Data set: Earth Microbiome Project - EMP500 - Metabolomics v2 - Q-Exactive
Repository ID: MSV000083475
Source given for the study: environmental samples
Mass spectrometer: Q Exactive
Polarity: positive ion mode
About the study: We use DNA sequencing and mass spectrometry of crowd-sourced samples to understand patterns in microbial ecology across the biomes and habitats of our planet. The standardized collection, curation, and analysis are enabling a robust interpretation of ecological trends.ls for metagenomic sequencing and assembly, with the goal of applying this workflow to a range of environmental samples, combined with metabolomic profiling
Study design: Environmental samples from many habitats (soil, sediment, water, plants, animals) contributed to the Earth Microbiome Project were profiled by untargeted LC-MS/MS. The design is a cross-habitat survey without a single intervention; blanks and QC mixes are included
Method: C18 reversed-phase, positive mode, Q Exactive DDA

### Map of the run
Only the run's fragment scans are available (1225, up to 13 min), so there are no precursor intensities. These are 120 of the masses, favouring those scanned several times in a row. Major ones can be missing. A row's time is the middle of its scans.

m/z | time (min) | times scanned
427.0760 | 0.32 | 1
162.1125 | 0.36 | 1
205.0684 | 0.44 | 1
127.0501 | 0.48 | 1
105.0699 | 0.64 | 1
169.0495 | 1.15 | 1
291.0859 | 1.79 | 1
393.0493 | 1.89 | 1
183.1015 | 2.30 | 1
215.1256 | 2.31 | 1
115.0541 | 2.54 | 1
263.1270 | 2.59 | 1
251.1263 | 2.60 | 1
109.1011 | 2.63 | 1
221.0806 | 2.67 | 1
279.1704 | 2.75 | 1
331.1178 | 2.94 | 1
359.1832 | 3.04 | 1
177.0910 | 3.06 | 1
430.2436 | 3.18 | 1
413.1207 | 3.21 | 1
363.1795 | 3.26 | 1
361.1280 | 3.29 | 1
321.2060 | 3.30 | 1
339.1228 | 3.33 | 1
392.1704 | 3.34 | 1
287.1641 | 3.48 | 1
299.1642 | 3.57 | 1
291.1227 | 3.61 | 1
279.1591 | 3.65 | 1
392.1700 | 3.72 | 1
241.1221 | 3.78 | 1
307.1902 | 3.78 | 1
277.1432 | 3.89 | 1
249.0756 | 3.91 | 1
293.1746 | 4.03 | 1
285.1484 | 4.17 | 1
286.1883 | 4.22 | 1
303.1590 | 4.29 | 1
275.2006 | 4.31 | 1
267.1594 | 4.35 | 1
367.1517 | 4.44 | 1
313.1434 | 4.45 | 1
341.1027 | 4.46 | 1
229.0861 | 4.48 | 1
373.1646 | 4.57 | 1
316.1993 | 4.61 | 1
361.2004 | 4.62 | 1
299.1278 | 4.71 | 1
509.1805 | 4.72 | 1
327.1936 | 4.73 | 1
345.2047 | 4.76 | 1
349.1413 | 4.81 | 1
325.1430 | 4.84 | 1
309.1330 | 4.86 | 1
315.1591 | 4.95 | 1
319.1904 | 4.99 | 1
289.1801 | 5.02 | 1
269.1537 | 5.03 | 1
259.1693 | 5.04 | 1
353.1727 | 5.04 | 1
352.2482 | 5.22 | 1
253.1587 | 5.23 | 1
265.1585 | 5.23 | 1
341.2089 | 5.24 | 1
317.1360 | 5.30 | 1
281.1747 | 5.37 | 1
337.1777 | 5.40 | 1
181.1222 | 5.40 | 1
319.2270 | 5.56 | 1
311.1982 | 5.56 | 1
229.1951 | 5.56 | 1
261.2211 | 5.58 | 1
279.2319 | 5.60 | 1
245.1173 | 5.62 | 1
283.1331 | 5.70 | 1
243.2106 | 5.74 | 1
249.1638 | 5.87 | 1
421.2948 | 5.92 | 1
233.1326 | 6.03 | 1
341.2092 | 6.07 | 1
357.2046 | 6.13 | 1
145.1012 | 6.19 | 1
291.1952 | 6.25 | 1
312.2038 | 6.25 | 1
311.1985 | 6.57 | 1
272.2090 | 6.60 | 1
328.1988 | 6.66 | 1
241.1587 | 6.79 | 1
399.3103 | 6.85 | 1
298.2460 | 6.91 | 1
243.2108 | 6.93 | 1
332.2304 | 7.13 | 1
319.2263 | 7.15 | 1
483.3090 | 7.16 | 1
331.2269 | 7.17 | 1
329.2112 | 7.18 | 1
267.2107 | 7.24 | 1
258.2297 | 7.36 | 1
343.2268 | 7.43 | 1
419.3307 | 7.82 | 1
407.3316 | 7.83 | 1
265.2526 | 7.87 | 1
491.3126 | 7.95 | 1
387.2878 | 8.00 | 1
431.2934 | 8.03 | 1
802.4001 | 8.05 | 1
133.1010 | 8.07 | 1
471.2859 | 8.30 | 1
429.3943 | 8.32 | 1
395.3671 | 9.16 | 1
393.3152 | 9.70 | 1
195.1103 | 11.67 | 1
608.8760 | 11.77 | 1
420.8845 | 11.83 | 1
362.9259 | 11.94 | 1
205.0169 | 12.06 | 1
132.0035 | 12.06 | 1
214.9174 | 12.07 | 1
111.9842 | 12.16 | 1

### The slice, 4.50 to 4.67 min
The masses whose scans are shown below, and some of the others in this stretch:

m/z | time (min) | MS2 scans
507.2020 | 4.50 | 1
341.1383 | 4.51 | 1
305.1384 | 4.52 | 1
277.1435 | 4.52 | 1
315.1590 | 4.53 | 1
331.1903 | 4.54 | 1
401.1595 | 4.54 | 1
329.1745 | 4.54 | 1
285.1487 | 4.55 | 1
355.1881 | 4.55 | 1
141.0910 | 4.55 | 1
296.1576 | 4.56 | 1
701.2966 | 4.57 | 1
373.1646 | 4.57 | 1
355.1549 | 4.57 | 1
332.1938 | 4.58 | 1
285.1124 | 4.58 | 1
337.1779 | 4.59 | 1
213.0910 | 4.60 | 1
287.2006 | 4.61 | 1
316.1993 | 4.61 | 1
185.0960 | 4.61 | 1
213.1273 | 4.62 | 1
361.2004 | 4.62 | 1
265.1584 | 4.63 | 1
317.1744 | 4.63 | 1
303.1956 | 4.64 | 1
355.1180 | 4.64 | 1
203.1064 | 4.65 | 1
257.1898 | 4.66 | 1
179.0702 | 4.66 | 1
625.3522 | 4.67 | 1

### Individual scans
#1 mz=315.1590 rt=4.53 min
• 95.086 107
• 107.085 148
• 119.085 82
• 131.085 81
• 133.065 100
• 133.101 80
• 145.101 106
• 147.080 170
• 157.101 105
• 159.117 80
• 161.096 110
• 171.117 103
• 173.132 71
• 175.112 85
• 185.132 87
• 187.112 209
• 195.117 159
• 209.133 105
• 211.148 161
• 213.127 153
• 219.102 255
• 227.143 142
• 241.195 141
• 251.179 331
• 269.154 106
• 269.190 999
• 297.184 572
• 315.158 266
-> Best ion formula, uncertain: C19H23O4+. May be an in-source fragment. (p = 0.90).
Assigned peaks: 95.086 = C7H11+; 107.085 = C8H11+; 119.085 = C9H11+; 133.065 = C9H9O+; 147.080 = C10H11O+; 157.101 = C12H13+; 161.096 = C11H13O+; 171.117 = C13H15+; 173.132 = C13H17+; 175.112 = C12H15O+; 185.132 = C14H17+; 187.112 = C13H15O+; 195.117 = C15H15+; 209.133 = C16H17+; 211.148 = C16H19+; 213.127 = C15H17O+; 219.102 = C13H15O3+ (C6H8O lost); 227.143 = C16H19O+ (C3H4O3 lost); 269.154 = C18H21O2+ (CH2O2 lost); 315.158 = C19H23O4+ precursor

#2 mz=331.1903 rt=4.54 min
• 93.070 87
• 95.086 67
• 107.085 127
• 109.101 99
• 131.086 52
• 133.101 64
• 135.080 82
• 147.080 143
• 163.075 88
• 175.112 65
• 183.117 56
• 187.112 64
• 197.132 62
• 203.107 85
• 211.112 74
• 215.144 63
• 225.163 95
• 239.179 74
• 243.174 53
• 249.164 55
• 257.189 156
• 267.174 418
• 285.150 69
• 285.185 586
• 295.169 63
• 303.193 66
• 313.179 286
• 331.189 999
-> Composition C20H27O4+; not identified further. (p = 1.00).
Assigned peaks: 93.070 = C7H9+; 95.086 = C7H11+; 107.085 = C8H11+; 109.101 = C8H13+; 135.080 = C9H11O+; 147.080 = C10H11O+; 163.075 = C10H11O2+; 175.112 = C12H15O+; 183.117 = C14H15+; 187.112 = C13H15O+; 197.132 = C15H17+; 203.107 = C13H15O2+; 211.112 = C15H15O+; 215.144 = C15H19O+; 225.163 = C17H21+; 239.179 = C18H23+ (C2H4O4 lost); 243.174 = C17H23O+ (C3H4O3 lost); 249.164 = C19H21+; 257.189 = C18H25O+ (C2H2O3 lost); 267.174 = C19H23O+ (CH2O2 + H2O lost); 285.185 = C19H25O2+ (CH2O2 lost); 295.169 = C20H23O2+ (2 H2O lost); 313.179 = C20H25O3+ (H2O lost); 331.189 = C20H27O4+ precursor

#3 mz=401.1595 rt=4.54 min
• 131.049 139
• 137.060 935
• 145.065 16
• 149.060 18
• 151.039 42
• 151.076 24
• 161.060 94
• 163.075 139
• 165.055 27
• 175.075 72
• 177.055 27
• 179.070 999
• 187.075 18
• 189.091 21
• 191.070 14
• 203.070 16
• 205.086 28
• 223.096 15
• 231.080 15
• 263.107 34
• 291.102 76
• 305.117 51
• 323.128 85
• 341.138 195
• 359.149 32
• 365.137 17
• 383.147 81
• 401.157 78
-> C22H25O7+; most likely C22H24O7 as [M+H]+. No structure assigned. (p = 0.90).
Assigned peaks: 131.049 = C9H7O+; 137.060 = C8H9O2+; 151.039 = C8H7O3+; 161.060 = C10H9O2+; 163.075 = C10H11O2+; 175.075 = C11H11O2+; 179.070 = C10H11O3+; 291.102 = C19H15O3+; 305.117 = C20H17O3+; 323.128 = C20H19O4+ (C2H6O3 lost); 341.138 = C20H21O5+ (C2H4O2 lost); 401.157 = C22H25O7+ precursor
Candidates for C22H24O7 [M+H]+, with the chance of each: COc1cc(CC2COC(=O)C2Cc2ccc(OC(C)=O)c(OC)c2)ccc1O (in silico) 0.13; COc1cc(CC2C(=O)OCC2Cc2ccc(OC(C)=O)c(OC)c2)ccc1O (in silico) 0.04; other 0.83

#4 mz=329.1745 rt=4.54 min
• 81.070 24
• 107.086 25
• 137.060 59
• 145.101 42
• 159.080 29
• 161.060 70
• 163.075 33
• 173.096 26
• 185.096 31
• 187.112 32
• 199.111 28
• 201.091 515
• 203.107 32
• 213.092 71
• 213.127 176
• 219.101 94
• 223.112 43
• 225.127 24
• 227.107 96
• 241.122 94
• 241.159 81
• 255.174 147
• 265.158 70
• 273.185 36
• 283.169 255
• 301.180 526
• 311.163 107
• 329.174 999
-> Composition C20H25O4+; not identified further. (p = 1.00).
Assigned peaks: 81.070 = C6H9+; 107.086 = C8H11+; 137.060 = C8H9O2+; 159.080 = C11H11O+; 161.060 = C10H9O2+; 163.075 = C10H11O2+; 173.096 = C12H13O+; 185.096 = C13H13O+; 187.112 = C13H15O+; 199.111 = C14H15O+; 201.091 = C13H13O2+; 203.107 = C13H15O2+; 213.092 = C14H13O2+; 213.127 = C15H17O+; 219.101 = C13H15O3+; 223.112 = C16H15O+; 225.127 = C16H17O+; 227.107 = C15H15O2+; 241.122 = C16H17O2+ (C4H8O2 lost); 241.159 = C17H21O+ (C3H4O3 lost); 255.174 = C18H23O+ (C2H2O3 lost); 265.158 = C19H21O+ (CH2O2 + H2O lost); 273.185 = C18H25O2+ (C2O2 lost); 283.169 = C19H23O2+ (CH2O2 lost); 301.180 = C19H25O3+ (CO lost); 329.174 = C20H25O4+ precursor

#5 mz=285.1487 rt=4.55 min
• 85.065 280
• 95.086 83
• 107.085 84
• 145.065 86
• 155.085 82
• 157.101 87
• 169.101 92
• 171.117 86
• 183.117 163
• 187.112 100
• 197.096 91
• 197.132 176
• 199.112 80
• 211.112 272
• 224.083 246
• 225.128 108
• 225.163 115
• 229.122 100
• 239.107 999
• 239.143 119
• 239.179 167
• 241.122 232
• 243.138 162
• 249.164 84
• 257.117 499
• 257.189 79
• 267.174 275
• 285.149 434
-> Composition C18H21O3+; not identified further. (p = 0.99).
Assigned peaks: 85.065 = C5H9O+; 95.086 = C7H11+; 107.085 = C8H11+; 145.065 = C10H9O+; 155.085 = C12H11+; 157.101 = C12H13+; 169.101 = C13H13+; 171.117 = C13H15+; 183.117 = C14H15+; 187.112 = C13H15O+ (C5H6O2 lost); 197.096 = C14H13O+ (C4H8O2 lost); 197.132 = C15H17+ (C3H4O3 lost); 199.112 = C14H15O+ (C4H6O2 lost); 211.112 = C15H15O+ (C3H6O2 lost); 224.083 = C15H12O2+•; 225.128 = C16H17O+ (C2H4O2 lost); 229.122 = C15H17O2+ (C3H4O lost); 239.107 = C16H15O2+ (C2H6O lost); 239.143 = C17H19O+ (CH2O2 lost); 241.122 = C16H17O2+ (C2H4O lost); 243.138 = C16H19O2+ (C2H2O lost); 257.117 = C16H17O3+ (C2H4 lost); 285.149 = C18H21O3+ precursor

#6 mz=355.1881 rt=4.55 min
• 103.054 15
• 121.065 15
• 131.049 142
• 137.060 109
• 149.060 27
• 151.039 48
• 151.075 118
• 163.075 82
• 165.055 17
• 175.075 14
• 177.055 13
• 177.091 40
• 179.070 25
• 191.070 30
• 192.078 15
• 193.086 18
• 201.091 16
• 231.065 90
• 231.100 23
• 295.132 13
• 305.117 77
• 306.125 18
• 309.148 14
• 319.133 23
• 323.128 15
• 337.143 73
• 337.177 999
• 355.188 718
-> C20H28NaO4+; most likely C20H28O4 as [M+Na]+. No structure assigned. (p = 0.80).
Assigned peaks: 131.049 = C9H7O+; 137.060 = C8H9O2+; 151.039 = C8H7O3+; 151.075 = C9H11O2+; 163.075 = C10H11O2+; 177.091 = C11H13O2+; 337.177 = C20H26NaO3+ (H2O lost); 355.188 = C20H28NaO4+ precursor

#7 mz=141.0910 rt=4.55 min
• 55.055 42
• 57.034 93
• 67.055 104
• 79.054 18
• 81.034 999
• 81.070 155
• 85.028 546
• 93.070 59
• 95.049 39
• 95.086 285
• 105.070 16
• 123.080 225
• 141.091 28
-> Composition C8H13O2+; not identified further. (p = 0.99).
Assigned peaks: 55.055 = C4H7+ (C4H6O2 lost); 57.034 = C3H5O+ (C5H8O lost); 67.055 = C5H7+ (C3H6O2 lost); 81.034 = C5H5O+ (C3H8O lost); 81.070 = C6H9+ (C2H4O2 lost); 85.028 = C4H5O2+ (C4H8 lost); 93.070 = C7H9+ (CH4O2 lost); 95.086 = C7H11+ (CH2O2 lost); 123.080 = C8H11O+ (H2O lost); 141.091 = C8H13O2+ precursor

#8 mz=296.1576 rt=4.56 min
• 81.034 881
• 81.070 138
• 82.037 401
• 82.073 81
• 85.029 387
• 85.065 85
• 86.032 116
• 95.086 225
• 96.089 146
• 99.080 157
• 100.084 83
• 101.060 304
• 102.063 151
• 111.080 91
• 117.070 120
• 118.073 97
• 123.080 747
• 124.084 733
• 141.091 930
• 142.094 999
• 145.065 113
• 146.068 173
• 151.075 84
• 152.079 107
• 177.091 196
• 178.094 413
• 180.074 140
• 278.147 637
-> Best ion formula, uncertain: C16H23O5+. The selected precursor is its M+1 isotope peak. (p = 0.74)

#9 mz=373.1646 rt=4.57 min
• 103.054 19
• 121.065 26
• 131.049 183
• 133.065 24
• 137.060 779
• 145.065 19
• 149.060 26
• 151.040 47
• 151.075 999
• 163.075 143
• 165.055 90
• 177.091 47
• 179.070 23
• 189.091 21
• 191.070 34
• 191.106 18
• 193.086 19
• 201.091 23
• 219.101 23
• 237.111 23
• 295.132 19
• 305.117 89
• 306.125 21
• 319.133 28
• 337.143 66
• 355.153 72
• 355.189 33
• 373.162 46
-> Tentative: arctigenin (C21H24O6, [M+H]+), COc1cc(CC2C(=O)OCC2Cc2ccc(OC)c(OC)c2)ccc1O, or a close isomer.
Assigned peaks: 121.065 = C8H9O+; 137.060 = C8H9O2+; 145.065 = C10H9O+; 149.060 = C9H9O2+; 151.075 = C9H11O2+; 165.055 = C9H9O3+; 177.091 = C11H13O2+; 179.070 = C10H11O3+; 189.091 = C12H13O2+; 191.106 = C12H15O2+; 201.091 = C13H13O2+; 219.101 = C13H15O3+; 237.111 = C13H17O4+; 295.132 = C19H19O3+ (C2H6O3 lost); 305.117 = C20H17O3+; 337.143 = C21H21O4+ (2 H2O lost); 373.162 = C21H25O6+ precursor

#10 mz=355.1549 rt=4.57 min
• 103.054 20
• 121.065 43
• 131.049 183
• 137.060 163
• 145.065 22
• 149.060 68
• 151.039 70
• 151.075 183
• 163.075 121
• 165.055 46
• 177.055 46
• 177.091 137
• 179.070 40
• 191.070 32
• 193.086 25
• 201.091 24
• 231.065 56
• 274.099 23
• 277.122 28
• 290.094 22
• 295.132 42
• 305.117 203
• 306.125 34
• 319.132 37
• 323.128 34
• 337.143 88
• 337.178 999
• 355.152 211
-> Comes out with scan 9, and the two masses fit one molecule, C21H24O6, as [M+H]+ there and [M+H-H2O]+ here. The ion is then C21H23O5+.

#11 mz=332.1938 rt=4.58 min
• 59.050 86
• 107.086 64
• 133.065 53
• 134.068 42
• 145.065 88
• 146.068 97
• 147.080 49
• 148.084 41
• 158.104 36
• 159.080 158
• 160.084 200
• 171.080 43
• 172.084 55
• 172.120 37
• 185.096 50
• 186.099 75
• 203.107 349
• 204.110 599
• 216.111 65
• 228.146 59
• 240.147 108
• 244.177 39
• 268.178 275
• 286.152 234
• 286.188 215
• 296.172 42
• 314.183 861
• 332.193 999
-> Mass differences fit H2O to 314.183, CH2O2 to 286.188, C2H6O to 286.152, CH2O2 + H2O to 268.178. Low-mass fragments fit 107.086 C8H11+, 59.050 C3H7O+. No formula scored well. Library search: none.

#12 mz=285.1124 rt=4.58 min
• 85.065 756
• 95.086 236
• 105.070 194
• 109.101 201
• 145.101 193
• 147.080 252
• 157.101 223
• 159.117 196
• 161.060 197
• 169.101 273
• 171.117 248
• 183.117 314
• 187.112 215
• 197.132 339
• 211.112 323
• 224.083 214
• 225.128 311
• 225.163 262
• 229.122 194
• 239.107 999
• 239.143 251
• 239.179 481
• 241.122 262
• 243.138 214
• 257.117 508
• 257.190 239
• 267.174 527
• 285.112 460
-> Composition C17H17O4+; not identified further. (p = 0.98).
Assigned peaks: 85.065 = C5H9O+; 95.086 = C7H11+; 105.070 = C8H9+; 147.080 = C10H11O+; 157.101 = C12H13+; 161.060 = C10H9O2+; 169.101 = C13H13+; 171.117 = C13H15+; 183.117 = C14H15+; 187.112 = C13H15O+ (C4H2O3 lost); 197.132 = C15H17+ (C2O4 lost); 211.112 = C15H15O+ (C2H2O3 lost); 224.083 = C15H12O2+•; 229.122 = C15H17O2+ (C2O2 lost); 239.107 = C16H15O2+ (CH2O2 lost); 241.122 = C16H17O2+ (CO2 lost); 257.117 = C16H17O3+ (CO lost); 285.112 = C17H17O4+ precursor

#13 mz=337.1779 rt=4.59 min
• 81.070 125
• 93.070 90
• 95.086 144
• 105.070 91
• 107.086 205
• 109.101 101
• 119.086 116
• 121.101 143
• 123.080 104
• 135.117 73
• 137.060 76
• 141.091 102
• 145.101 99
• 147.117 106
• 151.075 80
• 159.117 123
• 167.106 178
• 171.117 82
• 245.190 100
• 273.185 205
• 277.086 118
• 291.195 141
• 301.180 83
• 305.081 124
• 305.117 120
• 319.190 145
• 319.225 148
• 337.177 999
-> Best ion formula, uncertain: C20H26NaO3+. This ion alone may not settle the call. (p = 0.82).
Assigned peaks: 81.070 = C6H9+; 93.070 = C7H9+; 95.086 = C7H11+; 105.070 = C8H9+; 107.086 = C8H11+; 109.101 = C8H13+; 119.086 = C9H11+; 123.080 = C8H11O+; 135.117 = C10H15+; 137.060 = C8H9O2+; 141.091 = C8H13O2+; 151.075 = C9H11O2+; 167.106 = C10H15O2+; 171.117 = C13H15+; 245.190 = C17H25O+ (C3HNaO2 lost); 273.185 = C18H25O2+ (C2HNaO lost); 301.180 = C19H25O3+ (CHNa lost); 337.177 = C20H26NaO3+ precursor

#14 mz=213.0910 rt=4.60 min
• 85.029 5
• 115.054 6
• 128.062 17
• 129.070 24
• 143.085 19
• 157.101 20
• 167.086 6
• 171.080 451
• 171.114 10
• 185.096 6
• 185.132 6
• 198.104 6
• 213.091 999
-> Composition C14H13O2+; not identified further. (p = 1.00).
Assigned peaks: 129.070 = C10H9+ (C4H4O2 lost); 143.085 = C11H11+ (C3H2O2 lost); 157.101 = C12H13+ (C2O2 lost); 171.080 = C12H11O+ (C2H2O lost); 213.091 = C14H13O2+ precursor

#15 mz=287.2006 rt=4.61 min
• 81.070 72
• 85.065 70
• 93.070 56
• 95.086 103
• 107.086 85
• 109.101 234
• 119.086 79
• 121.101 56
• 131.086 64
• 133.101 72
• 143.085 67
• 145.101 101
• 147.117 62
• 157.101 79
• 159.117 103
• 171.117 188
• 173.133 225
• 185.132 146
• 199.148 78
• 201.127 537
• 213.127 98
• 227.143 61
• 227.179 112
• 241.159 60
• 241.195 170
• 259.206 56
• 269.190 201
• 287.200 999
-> Composition C19H27O2+; not identified further. (p = 1.00).
Assigned peaks: 81.070 = C6H9+; 85.065 = C5H9O+; 93.070 = C7H9+; 95.086 = C7H11+; 107.086 = C8H11+; 109.101 = C8H13+; 119.086 = C9H11+; 143.085 = C11H11+; 157.101 = C12H13+; 171.117 = C13H15+; 173.133 = C13H17+; 185.132 = C14H17+; 199.148 = C15H19+ (C4H8O2 lost); 201.127 = C14H17O+ (C5H10O lost); 213.127 = C15H17O+ (C4H10O lost); 227.143 = C16H19O+ (C3H8O lost); 227.179 = C17H23+ (C2H4O2 lost); 241.159 = C17H21O+ (C2H6O lost); 241.195 = C18H25+ (CH2O2 lost); 259.206 = C18H27O+ (CO lost); 269.190 = C19H25O+ (H2O lost); 287.200 = C19H27O2+ precursor

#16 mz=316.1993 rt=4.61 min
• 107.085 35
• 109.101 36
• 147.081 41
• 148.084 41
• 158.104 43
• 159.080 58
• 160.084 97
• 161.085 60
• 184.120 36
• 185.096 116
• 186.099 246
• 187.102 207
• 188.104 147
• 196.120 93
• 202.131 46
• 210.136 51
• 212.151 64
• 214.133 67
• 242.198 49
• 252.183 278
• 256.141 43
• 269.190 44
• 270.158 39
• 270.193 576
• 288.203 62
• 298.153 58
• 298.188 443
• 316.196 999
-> Mass differences fit H2O to 298.188, CO to 288.203, CH2O2 to 270.193, CH2O2 + H2O to 252.183. Low-mass fragments fit 109.101 C8H13+, 107.085 C8H11+. No formula scored well. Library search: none.

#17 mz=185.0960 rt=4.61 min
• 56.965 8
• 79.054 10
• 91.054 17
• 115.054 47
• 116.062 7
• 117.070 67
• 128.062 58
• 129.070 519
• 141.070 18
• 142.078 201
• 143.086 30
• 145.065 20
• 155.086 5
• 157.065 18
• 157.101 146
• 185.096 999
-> Composition C13H13O+; not identified further. (p = 1.00).
Assigned peaks: 115.054 = C9H7+ (C4H6O lost); 117.070 = C9H9+ (C4H4O lost); 128.062 = C10H8+•; 129.070 = C10H9+ (C3H4O lost); 142.078 = C11H10+•; 143.086 = C11H11+ (C2H2O lost); 157.101 = C12H13+ (CO lost); 185.096 = C13H13O+ precursor

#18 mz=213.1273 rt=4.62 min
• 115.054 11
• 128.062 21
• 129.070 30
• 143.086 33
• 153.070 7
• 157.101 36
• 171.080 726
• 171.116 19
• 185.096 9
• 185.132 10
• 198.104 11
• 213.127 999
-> Composition C15H17O+; not identified further. (p = 1.00).
Assigned peaks: 129.070 = C10H9+ (C5H8O lost); 143.086 = C11H11+ (C4H6O lost); 157.101 = C12H13+ (C3H4O lost); 171.080 = C12H11O+ (C3H6 lost); 213.127 = C15H17O+ precursor

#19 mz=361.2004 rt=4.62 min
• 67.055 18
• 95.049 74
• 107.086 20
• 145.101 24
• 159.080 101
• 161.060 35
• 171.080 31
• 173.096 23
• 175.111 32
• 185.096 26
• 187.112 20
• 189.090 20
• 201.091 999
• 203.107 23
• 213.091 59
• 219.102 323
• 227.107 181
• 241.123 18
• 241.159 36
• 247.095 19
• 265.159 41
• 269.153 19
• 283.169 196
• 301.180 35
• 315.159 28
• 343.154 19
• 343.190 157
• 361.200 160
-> Composition C21H29O5+; not identified further. (p = 1.00). Class: Prenol lipids.
Assigned peaks: 95.049 = C6H7O+; 159.080 = C11H11O+; 201.091 = C13H13O2+; 213.091 = C14H13O2+; 219.102 = C13H15O3+; 227.107 = C15H15O2+; 265.159 = C19H21O+; 283.169 = C19H23O2+ (C2H6O3 lost); 343.190 = C21H27O4+ (H2O lost); 361.200 = C21H29O5+ precursor

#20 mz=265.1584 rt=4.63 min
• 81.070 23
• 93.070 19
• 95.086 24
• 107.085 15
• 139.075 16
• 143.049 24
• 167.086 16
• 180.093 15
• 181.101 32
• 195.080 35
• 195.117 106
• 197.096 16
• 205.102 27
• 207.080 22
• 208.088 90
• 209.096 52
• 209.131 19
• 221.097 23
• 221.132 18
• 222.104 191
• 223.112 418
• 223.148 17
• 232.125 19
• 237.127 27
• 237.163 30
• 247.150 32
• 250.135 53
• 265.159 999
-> Composition C19H21O+; not identified further. May be an in-source fragment. (p = 1.00).
Assigned peaks: 81.070 = C6H9+; 93.070 = C7H9+; 95.086 = C7H11+; 143.049 = C10H7O+; 181.101 = C14H13+ (C5H8O lost); 195.080 = C14H11O+ (C5H10 lost); 195.117 = C15H15+ (C4H6O lost); 205.102 = C16H13+ (C3H8O lost); 207.080 = C15H11O+ (C4H10 lost); 208.088 = C15H12O+•; 209.096 = C15H13O+ (C4H8 lost); 221.097 = C16H13O+ (C3H8 lost); 221.132 = C17H17+ (C2H4O lost); 222.104 = C16H14O+•; 223.112 = C16H15O+ (C3H6 lost); 223.148 = C17H19+ (C2H2O lost); 237.127 = C17H17O+ (C2H4 lost); 237.163 = C18H21+ (CO lost); 250.135 = C18H18O+•; 265.159 = C19H21O+ precursor

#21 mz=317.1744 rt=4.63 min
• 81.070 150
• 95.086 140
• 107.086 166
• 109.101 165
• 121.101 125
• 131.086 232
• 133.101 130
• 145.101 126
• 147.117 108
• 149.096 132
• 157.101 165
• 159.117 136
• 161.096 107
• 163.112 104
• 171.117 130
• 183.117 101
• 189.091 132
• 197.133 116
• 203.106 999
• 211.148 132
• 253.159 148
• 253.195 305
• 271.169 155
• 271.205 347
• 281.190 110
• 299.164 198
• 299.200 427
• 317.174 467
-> Composition C19H25O4+; not identified further. A better scan would help confirm this. (p = 0.95).
Assigned peaks: 81.070 = C6H9+; 95.086 = C7H11+; 107.086 = C8H11+; 109.101 = C8H13+; 149.096 = C10H13O+; 157.101 = C12H13+; 161.096 = C11H13O+; 163.112 = C11H15O+; 171.117 = C13H15+; 183.117 = C14H15+; 189.091 = C12H13O2+; 197.133 = C15H17+; 203.106 = C13H15O2+; 211.148 = C16H19+; 253.159 = C18H21O+ (CH2O2 + H2O lost); 271.169 = C18H23O2+ (CH2O2 lost); 299.164 = C19H23O3+ (H2O lost); 317.174 = C19H25O4+ precursor

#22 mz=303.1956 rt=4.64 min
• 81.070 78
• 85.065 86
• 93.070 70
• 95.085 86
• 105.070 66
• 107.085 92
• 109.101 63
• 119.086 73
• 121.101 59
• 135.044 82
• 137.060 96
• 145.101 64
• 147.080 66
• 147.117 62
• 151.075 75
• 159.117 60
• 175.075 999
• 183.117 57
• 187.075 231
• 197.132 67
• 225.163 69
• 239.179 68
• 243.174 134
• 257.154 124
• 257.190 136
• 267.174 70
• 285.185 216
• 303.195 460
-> Composition C19H27O3+; not identified further. (p = 1.00).
Assigned peaks: 81.070 = C6H9+; 85.065 = C5H9O+; 93.070 = C7H9+; 95.085 = C7H11+; 105.070 = C8H9+; 107.085 = C8H11+; 109.101 = C8H13+; 119.086 = C9H11+; 135.044 = C8H7O2+; 137.060 = C8H9O2+; 147.080 = C10H11O+; 151.075 = C9H11O2+; 175.075 = C11H11O2+; 183.117 = C14H15+; 187.075 = C12H11O2+; 197.132 = C15H17+; 225.163 = C17H21+ (C2H6O3 lost); 239.179 = C18H23+ (CH2O2 + H2O lost); 243.174 = C17H23O+ (C2H4O2 lost); 257.154 = C17H21O2+ (C2H6O lost); 257.190 = C18H25O+ (CH2O2 lost); 267.174 = C19H23O+ (2 H2O lost); 285.185 = C19H25O2+ (H2O lost); 303.195 = C19H27O3+ precursor

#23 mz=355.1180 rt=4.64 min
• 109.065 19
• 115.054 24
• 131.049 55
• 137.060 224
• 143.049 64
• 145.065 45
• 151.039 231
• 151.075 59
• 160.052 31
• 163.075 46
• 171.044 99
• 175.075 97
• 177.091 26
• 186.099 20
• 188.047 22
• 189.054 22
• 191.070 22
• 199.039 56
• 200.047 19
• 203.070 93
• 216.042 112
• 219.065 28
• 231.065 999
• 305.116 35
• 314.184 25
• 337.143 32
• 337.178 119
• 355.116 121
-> C20H19O6+; most likely C20H18O6 as [M+H]+. No structure assigned. (p = 0.90).
Assigned peaks: 131.049 = C9H7O+; 137.060 = C8H9O2+; 143.049 = C10H7O+; 145.065 = C10H9O+; 151.039 = C8H7O3+; 151.075 = C9H11O2+; 163.075 = C10H11O2+; 171.044 = C11H7O2+; 175.075 = C11H11O2+; 199.039 = C12H7O3+; 203.070 = C12H11O3+; 216.042 = C12H8O4+•; 231.065 = C13H11O4+; 355.116 = C20H19O6+ precursor
Candidates for C20H18O6 [M+H]+, with the chance of each: COc1cc(C=C(C=O)C(C=O)=Cc2ccc(O)c(OC)c2)ccc1O 0.21; COc1cc(C2Oc3c(OC)cc(C=CC=O)cc3C2C=O)ccc1O 0.07; COc1cc(C=C(C=O)c2c(C=CC=O)ccc(OC)c2O)ccc1O 0.06; Preussidone, COc1cc(C2=CC(=O)C(C)(c3ccc(O)c(OC)c3)C2=O)ccc1O 0.05; other 0.61

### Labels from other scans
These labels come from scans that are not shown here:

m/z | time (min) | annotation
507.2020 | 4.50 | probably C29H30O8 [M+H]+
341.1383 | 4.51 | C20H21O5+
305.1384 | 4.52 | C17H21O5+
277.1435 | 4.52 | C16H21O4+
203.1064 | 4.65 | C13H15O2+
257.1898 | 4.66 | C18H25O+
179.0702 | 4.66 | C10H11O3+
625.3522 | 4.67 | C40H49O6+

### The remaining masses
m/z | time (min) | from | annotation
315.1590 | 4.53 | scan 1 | tentatively C19H23O4+
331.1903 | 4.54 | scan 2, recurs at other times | C20H27O4+ (perhaps background, or a peak's tail)
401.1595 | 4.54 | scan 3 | probably C22H24O7 [M+H]+
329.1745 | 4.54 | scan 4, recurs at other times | C20H25O4+ (perhaps background, or a peak's tail)
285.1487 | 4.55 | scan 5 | C18H21O3+
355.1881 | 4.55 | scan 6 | probably C20H28O4 [M+Na]+
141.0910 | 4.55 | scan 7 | C8H13O2+
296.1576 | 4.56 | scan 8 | perhaps an isotope peak of C16H23O5+
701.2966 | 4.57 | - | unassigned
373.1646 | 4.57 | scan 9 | tentatively arctigenin or an isomer, C21H24O6 [M+H]+
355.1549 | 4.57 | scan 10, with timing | probably [M+H-H2O]+ of the molecule that gives 373.1646 (tentatively arctigenin or an isomer)
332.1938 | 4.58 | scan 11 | unassigned
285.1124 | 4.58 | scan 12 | C17H17O4+
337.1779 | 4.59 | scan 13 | tentatively C20H26NaO3+
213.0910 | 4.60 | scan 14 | C14H13O2+
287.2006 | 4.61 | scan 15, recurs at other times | C19H27O2+ (perhaps background, or a peak's tail)
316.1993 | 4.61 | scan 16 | unassigned
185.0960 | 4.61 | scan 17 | C13H13O+
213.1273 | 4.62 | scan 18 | C15H17O+
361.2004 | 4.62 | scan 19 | C21H29O5+
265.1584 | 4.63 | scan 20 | C19H21O+
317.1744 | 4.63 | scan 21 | probably C19H25O4+
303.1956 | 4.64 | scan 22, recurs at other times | C19H27O3+ (perhaps background, or a peak's tail)
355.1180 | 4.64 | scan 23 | probably C20H18O6 [M+H]+

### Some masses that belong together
- At 4.57 min, 2 masses probably come from one molecule, tentatively arctigenin or an isomer (C21H24O6): 373.1646 [M+H]+ and 355.1549 [M+H-H2O]+.